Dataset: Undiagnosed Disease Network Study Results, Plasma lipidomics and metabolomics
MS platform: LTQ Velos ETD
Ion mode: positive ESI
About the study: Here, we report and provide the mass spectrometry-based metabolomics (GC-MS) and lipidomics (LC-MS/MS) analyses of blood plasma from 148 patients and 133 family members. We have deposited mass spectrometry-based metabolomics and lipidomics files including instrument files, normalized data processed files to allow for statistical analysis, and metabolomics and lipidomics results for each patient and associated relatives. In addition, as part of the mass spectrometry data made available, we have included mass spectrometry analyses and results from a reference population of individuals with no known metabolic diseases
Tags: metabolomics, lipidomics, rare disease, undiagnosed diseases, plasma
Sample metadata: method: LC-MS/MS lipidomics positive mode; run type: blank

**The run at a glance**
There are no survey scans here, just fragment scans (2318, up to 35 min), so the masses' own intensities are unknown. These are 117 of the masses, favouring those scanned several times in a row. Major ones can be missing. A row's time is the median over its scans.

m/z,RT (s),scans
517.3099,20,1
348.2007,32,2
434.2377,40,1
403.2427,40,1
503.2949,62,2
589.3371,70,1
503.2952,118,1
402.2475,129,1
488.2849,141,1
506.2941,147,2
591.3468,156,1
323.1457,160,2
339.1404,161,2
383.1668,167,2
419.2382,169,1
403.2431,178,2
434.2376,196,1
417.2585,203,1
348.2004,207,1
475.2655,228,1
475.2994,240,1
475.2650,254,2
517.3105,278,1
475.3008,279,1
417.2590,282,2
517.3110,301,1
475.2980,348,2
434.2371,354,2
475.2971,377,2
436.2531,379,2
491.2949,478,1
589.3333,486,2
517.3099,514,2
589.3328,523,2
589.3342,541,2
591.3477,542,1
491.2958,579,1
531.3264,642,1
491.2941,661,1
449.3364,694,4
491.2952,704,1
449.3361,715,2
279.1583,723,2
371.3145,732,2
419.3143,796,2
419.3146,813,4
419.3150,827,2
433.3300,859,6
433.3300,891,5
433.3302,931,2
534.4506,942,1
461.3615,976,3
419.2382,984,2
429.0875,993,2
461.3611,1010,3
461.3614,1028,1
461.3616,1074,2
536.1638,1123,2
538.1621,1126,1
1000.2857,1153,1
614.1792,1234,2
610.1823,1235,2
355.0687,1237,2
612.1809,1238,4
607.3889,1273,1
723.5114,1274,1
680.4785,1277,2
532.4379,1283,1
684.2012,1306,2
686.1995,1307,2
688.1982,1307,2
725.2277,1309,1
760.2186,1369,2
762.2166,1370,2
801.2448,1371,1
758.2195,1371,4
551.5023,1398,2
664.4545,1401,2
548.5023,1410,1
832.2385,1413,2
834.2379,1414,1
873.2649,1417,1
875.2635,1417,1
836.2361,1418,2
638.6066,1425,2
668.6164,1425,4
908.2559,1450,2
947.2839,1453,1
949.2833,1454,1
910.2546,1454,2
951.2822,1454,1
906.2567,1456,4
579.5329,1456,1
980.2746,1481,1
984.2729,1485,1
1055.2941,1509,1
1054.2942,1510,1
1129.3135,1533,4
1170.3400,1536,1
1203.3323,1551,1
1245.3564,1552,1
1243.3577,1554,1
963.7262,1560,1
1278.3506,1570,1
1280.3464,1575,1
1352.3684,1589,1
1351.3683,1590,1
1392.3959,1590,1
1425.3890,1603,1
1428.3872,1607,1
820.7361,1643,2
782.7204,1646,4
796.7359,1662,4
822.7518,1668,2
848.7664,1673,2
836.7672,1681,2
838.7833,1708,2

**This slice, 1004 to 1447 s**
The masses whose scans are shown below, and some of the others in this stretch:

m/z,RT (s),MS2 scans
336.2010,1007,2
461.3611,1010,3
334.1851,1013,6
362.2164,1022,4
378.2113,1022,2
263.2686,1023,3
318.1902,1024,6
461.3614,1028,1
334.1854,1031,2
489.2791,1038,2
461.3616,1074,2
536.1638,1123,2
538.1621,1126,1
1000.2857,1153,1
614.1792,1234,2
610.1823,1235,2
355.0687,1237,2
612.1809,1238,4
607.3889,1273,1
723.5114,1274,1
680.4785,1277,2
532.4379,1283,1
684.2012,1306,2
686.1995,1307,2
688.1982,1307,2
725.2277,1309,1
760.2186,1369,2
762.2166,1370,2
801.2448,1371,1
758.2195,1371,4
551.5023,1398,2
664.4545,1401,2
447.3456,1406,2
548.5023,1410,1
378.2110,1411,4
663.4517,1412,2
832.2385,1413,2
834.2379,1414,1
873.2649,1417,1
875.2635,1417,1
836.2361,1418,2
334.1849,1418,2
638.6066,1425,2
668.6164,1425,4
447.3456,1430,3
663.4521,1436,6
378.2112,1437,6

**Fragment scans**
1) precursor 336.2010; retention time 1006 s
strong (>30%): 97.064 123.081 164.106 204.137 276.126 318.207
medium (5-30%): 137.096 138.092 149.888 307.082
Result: Best ion formula, uncertain: C15H30NO7+. Another ion of the same compound would help confirm this. (p = 0.62).
Assigned peaks:
- 97.064 C6H9O+
- 123.081 C8H11O+
- 137.096 C9H13O+
- 138.092 C8H12NO+
- 164.106 C10H14NO+
- 204.137 C13H18NO+

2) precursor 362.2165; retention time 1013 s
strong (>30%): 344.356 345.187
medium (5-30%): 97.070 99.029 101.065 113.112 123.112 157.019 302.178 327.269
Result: Composition C17H32NO7+; not identified further. A better scan would help confirm this.

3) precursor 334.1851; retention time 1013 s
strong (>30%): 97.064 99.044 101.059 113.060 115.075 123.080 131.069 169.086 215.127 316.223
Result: Best ion formula, uncertain: C15H28NO7+. This spectrum alone may not be enough to confirm it. (p = 0.82).
Assigned peaks:
- 97.064 C6H9O+
- 99.044 C5H7O2+
- 101.059 C5H9O2+
- 113.060 C6H9O2+
- 115.075 C6H11O2+
- 123.080 C8H11O+
- 131.069 C6H11O3+
- 169.086 C9H13O3+
- 215.127 C11H19O4+

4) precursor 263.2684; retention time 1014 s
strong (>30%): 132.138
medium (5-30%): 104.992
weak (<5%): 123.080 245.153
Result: Best ion formula, uncertain: C14H35N2O2+. (p = 0.74).
Assigned peaks:
- 132.138 C7H18NO+

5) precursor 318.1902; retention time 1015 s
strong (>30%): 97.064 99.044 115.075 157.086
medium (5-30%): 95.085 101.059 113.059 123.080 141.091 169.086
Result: C15H28NO6+; most likely C15H24O6 as [M+NH4]+. No structure assigned. (p = 0.87).
Assigned peaks:
- 95.085 C7H11+
- 97.064 C6H9O+
- 99.044 C5H7O2+
- 101.059 C5H9O2+
- 113.059 C6H9O2+
- 115.075 C6H11O2+
- 123.080 C8H11O+
- 141.091 C8H13O2+
- 157.086 C8H13O3+
- 169.086 C9H13O3+
Structure candidates for C15H24O6 [M+NH4]+, most likely first:
- CC=COC1C(C2COC(C)(C)O2)OC2OC(C)(C)OC21 11%
- something else 89%

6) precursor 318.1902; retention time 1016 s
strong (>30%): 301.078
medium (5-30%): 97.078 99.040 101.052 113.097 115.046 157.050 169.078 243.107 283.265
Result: Composition C15H28NO6+; not identified further. A better scan would help confirm this. Some main peaks are unassigned, so the spectrum may be mixed.

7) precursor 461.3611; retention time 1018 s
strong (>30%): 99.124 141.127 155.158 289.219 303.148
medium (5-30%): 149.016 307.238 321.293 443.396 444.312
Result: Composition C29H49O4+; not identified further. A better scan would help confirm this. Some main peaks are unassigned, so the spectrum may be mixed.

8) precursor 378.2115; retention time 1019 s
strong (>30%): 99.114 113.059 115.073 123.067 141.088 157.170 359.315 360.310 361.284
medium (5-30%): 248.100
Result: Low-mass fragments fit 157.170 C9H21N2+, 113.059 C6H9O2+. Formula: undetermined. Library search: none.

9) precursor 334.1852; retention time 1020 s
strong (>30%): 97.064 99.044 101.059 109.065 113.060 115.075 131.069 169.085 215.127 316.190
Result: Best ion formula, uncertain: C15H28NO7+. This spectrum alone may not be enough to confirm it. (p = 0.82).
Assigned peaks:
- 97.064 C6H9O+
- 99.044 C5H7O2+
- 101.059 C5H9O2+
- 109.065 C7H9O+
- 113.060 C6H9O2+
- 115.075 C6H11O2+
- 131.069 C6H11O3+
- 169.085 C9H13O3+
- 215.127 C11H19O4+

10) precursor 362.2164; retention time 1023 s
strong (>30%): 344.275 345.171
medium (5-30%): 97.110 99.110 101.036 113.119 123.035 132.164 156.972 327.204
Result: Composition C17H32NO7+; not identified further. A better scan would help confirm this.

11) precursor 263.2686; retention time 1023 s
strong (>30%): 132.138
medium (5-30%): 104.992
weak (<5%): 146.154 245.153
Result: Best ion formula, uncertain: C14H35N2O2+. (p = 0.74).
Assigned peaks:
- 132.138 C7H18NO+

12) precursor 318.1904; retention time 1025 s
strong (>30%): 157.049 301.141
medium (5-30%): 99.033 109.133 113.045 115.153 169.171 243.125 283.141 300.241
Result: Composition C15H28NO6+; not identified further. A better scan would help confirm this. Some main peaks are unassigned, so the spectrum may be mixed.

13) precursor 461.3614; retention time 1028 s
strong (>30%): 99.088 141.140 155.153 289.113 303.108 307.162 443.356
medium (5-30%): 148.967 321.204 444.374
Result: Composition C29H49O4+; not identified further. A better scan would help confirm this. Some main peaks are unassigned, so the spectrum may be mixed.

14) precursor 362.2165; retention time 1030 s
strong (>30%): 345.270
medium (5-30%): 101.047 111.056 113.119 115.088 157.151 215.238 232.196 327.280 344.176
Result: Composition C17H32NO7+; not identified further. A better scan would help confirm this.

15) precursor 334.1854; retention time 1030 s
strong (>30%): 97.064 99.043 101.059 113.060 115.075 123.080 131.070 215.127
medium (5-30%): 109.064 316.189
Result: Best ion formula, uncertain: C15H28NO7+. This spectrum alone may not be enough to confirm it. (p = 0.81).
Assigned peaks:
- 97.064 C6H9O+
- 99.043 C5H7O2+
- 101.059 C5H9O2+
- 109.064 C7H9O+
- 113.060 C6H9O2+
- 115.075 C6H11O2+
- 123.080 C8H11O+
- 131.070 C6H11O3+
- 215.127 C11H19O4+

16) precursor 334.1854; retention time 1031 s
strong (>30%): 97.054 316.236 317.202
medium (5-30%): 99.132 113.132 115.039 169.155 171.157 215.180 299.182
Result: Low-mass fragments fit 115.039 C5H7O3+, 113.132 C8H17+. Formula: undetermined. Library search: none.

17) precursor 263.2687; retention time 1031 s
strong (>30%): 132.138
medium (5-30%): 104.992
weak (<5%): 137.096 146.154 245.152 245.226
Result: Best ion formula, uncertain: C14H35N2O2+. (p = 0.74).
Assigned peaks:
- 132.138 C7H18NO+

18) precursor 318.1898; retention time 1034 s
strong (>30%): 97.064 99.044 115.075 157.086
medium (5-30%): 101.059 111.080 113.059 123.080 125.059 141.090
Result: C15H28NO6+; most likely C15H24O6 as [M+NH4]+. No structure assigned. (p = 0.87).
Assigned peaks:
- 97.064 C6H9O+
- 99.044 C5H7O2+
- 101.059 C5H9O2+
- 111.080 C7H11O+
- 113.059 C6H9O2+
- 115.075 C6H11O2+
- 123.080 C8H11O+
- 125.059 C7H9O2+
- 141.090 C8H13O2+
- 157.086 C8H13O3+
Structure candidates for C15H24O6 [M+NH4]+, most likely first:
- CC=COC1C(C2COC(C)(C)O2)OC2OC(C)(C)OC21 11%
- something else 89%

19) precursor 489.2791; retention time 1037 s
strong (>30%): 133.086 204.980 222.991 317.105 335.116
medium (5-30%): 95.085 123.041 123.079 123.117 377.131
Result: Low-mass fragments fit 133.086 C6H13O3+, 123.117 C9H15+, 95.085 C7H11+. Possible markers: 133.086 (polyethylene glycol unit). Formula: undetermined. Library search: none.

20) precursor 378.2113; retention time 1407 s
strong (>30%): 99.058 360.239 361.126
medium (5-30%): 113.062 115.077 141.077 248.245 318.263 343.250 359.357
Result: Best ion formula, uncertain: C17H32NO8+. A better scan would help confirm this.

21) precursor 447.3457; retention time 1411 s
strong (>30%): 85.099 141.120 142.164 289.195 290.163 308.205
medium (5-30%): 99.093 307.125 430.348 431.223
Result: Best ion formula, uncertain: C28H47O4+. A better scan would help confirm this. Some main peaks are unassigned, so the spectrum may be mixed.

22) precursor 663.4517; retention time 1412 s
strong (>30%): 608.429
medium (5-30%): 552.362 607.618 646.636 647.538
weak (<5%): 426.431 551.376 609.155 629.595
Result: Composition C42H64O4P+; not identified further. A better scan would help confirm this. Some main peaks are unassigned, so the spectrum may be mixed.

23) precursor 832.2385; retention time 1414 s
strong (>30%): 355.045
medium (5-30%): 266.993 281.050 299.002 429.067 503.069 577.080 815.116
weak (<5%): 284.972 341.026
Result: Reads as siloxane background ion. A better scan would help confirm this. (p = 0.93)

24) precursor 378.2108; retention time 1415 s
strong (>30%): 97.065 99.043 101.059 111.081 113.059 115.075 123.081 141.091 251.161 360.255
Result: Best ion formula, uncertain: C17H32NO8+. A better scan would help confirm this. (p = 0.75).
Assigned peaks:
- 97.065 C6H9O+
- 99.043 C5H7O2+
- 101.059 C5H9O2+
- 111.081 C7H11O+
- 113.059 C6H9O2+
- 115.075 C6H11O2+
- 123.081 C8H11O+
- 141.091 C8H13O2+

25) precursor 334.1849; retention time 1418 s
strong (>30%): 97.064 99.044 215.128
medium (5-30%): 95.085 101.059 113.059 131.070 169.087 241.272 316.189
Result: Best ion formula, uncertain: C15H28NO7+. This spectrum alone may not be enough to confirm it. (p = 0.80).
Assigned peaks:
- 95.085 C7H11+
- 97.064 C6H9O+
- 99.044 C5H7O2+
- 101.059 C5H9O2+
- 113.059 C6H9O2+
- 131.070 C6H11O3+
- 215.128 C11H19O4+

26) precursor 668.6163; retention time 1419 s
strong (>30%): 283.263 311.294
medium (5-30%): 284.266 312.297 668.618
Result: Best ion formula, uncertain: C41H82NO5+.
Assigned peaks:
- 283.263 C18H35O2+
- 311.294 C20H39O2+
- 668.618 C41H82NO5+ (precursor)

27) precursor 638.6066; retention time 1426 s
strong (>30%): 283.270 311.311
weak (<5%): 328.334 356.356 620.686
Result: Best ion formula, uncertain: C40H80NO4+. Some main peaks are unassigned, so the spectrum may be mixed.

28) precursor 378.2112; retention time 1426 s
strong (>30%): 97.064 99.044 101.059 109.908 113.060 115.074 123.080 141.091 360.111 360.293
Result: Best ion formula, uncertain: C17H32NO8+. A better scan would help confirm this. (p = 0.78).
Assigned peaks:
- 97.064 C6H9O+
- 99.044 C5H7O2+
- 101.059 C5H9O2+
- 113.060 C6H9O2+
- 115.074 C6H11O2+
- 123.080 C8H11O+
- 141.091 C8H13O2+

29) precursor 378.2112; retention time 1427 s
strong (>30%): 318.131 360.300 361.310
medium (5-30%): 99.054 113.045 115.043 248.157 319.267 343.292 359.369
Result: Best ion formula, uncertain: C17H32NO8+. A better scan would help confirm this.

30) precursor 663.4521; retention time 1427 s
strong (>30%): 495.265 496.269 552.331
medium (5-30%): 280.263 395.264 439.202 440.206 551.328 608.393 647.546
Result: Likely Tris(2,4-di-tert-butylphenyl)phosphate, CC(C)(C)c1ccc(OP(=O)(Oc2ccc(C(C)(C)C)cc2C(C)(C)C)Oc2ccc(C(C)(C)C)cc2C(C)(C)C)c(C(C)(C)C)c1 (C42H63O4P, [M+H]+).

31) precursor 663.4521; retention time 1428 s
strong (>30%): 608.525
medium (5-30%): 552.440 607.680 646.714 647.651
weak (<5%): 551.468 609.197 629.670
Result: Composition C42H64O4P+; not identified further. A better scan would help confirm this. Some main peaks are unassigned, so the spectrum may be mixed.

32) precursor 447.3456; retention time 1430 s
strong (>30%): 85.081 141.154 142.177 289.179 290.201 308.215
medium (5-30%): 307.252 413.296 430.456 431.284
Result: Best ion formula, uncertain: C28H47O4+. Some main peaks are unassigned, so the spectrum may be mixed.

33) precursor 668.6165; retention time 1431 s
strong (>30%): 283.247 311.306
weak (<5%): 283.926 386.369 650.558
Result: Best ion formula, uncertain: C41H82NO5+. A better scan would help confirm this. Some main peaks are unassigned, so the spectrum may be mixed.

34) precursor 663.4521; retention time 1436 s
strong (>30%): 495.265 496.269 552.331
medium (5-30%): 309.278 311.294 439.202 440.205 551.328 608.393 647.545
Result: Likely Tris(2,4-di-tert-butylphenyl)phosphate, CC(C)(C)c1ccc(OP(=O)(Oc2ccc(C(C)(C)C)cc2C(C)(C)C)Oc2ccc(C(C)(C)C)cc2C(C)(C)C)c(C(C)(C)C)c1 (C42H63O4P, [M+H]+).

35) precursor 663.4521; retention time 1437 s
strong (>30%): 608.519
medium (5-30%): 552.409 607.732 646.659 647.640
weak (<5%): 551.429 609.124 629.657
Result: Composition C42H64O4P+; not identified further. A better scan would help confirm this. Some main peaks are unassigned, so the spectrum may be mixed.

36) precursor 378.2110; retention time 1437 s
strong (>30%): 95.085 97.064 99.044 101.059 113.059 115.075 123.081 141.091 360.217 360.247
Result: Best ion formula, uncertain: C17H32NO8+. A better scan would help confirm this. (p = 0.72).
Assigned peaks:
- 95.085 C7H11+
- 97.064 C6H9O+
- 99.044 C5H7O2+
- 101.059 C5H9O2+
- 113.059 C6H9O2+
- 115.075 C6H11O2+
- 123.081 C8H11O+
- 141.091 C8H13O2+

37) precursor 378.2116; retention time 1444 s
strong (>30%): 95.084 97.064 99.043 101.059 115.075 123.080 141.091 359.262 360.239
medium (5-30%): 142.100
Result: Best ion formula, uncertain: C17H32NO8+. A better scan would help confirm this. (p = 0.72).
Assigned peaks:
- 97.064 C6H9O+
- 99.043 C5H7O2+
- 101.059 C5H9O2+
- 115.075 C6H11O2+
- 123.080 C8H11O+
- 141.091 C8H13O2+

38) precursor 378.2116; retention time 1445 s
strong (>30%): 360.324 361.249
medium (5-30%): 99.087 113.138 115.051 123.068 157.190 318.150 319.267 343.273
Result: Best ion formula, uncertain: C17H32NO8+. A better scan would help confirm this.

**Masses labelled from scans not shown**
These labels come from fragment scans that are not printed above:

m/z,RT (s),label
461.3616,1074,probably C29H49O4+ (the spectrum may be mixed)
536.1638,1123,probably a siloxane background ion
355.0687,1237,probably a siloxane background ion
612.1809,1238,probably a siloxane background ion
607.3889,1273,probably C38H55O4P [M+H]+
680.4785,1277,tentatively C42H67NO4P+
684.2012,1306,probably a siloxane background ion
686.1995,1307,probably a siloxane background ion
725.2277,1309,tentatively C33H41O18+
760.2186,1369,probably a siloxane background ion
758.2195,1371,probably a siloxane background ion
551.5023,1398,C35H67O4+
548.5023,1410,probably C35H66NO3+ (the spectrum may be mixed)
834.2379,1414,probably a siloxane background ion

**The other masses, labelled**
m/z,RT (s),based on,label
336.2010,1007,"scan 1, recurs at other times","tentatively C15H30NO7+ (perhaps background, or a peak's tail)"
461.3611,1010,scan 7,probably C29H49O4+ (the spectrum may be mixed)
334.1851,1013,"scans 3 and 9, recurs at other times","tentatively C15H28NO7+ (perhaps background, or a peak's tail)"
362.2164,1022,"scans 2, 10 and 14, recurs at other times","probably C17H32NO7+ (perhaps background, or a peak's tail)"
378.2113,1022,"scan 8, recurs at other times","no label (perhaps background, or a peak's tail)"
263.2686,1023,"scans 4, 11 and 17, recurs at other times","tentatively C14H35N2O2+ (perhaps background, or a peak's tail)"
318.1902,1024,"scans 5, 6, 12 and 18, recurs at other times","probably C15H24O6 [M+NH4]+ (perhaps background, or a peak's tail)"
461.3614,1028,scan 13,probably C29H49O4+ (the spectrum may be mixed)
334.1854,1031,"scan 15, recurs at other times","tentatively C15H28NO7+ (perhaps background, or a peak's tail)"
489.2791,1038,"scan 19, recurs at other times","no label (perhaps background, or a peak's tail)"
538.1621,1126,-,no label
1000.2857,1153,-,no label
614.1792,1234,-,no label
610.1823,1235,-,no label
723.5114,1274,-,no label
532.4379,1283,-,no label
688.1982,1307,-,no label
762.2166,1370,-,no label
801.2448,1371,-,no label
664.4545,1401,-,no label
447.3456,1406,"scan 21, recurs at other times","tentatively C28H47O4+ (the spectrum may be mixed) (perhaps background, or a peak's tail)"
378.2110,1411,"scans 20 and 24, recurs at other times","tentatively C17H32NO8+ (perhaps background, or a peak's tail)"
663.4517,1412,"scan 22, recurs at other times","probably C42H64O4P+ (the spectrum may be mixed) (perhaps background, or a peak's tail)"
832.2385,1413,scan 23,probably a siloxane background ion
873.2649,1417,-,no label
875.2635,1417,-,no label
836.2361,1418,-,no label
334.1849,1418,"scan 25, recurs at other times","tentatively C15H28NO7+ (perhaps background, or a peak's tail)"
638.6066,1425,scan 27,tentatively C40H80NO4+ (the spectrum may be mixed)
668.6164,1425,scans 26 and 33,tentatively C41H82NO5+
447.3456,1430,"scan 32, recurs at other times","tentatively C28H47O4+ (the spectrum may be mixed) (perhaps background, or a peak's tail)"
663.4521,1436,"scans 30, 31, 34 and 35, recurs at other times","likely Tris(2,4-di-tert-butylphenyl)phosphate, C42H63O4P [M+H]+, usually a lab contaminant (perhaps background, or a peak's tail)"
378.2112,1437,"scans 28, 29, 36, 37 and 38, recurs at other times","tentatively C17H32NO8+ (perhaps background, or a peak's tail)"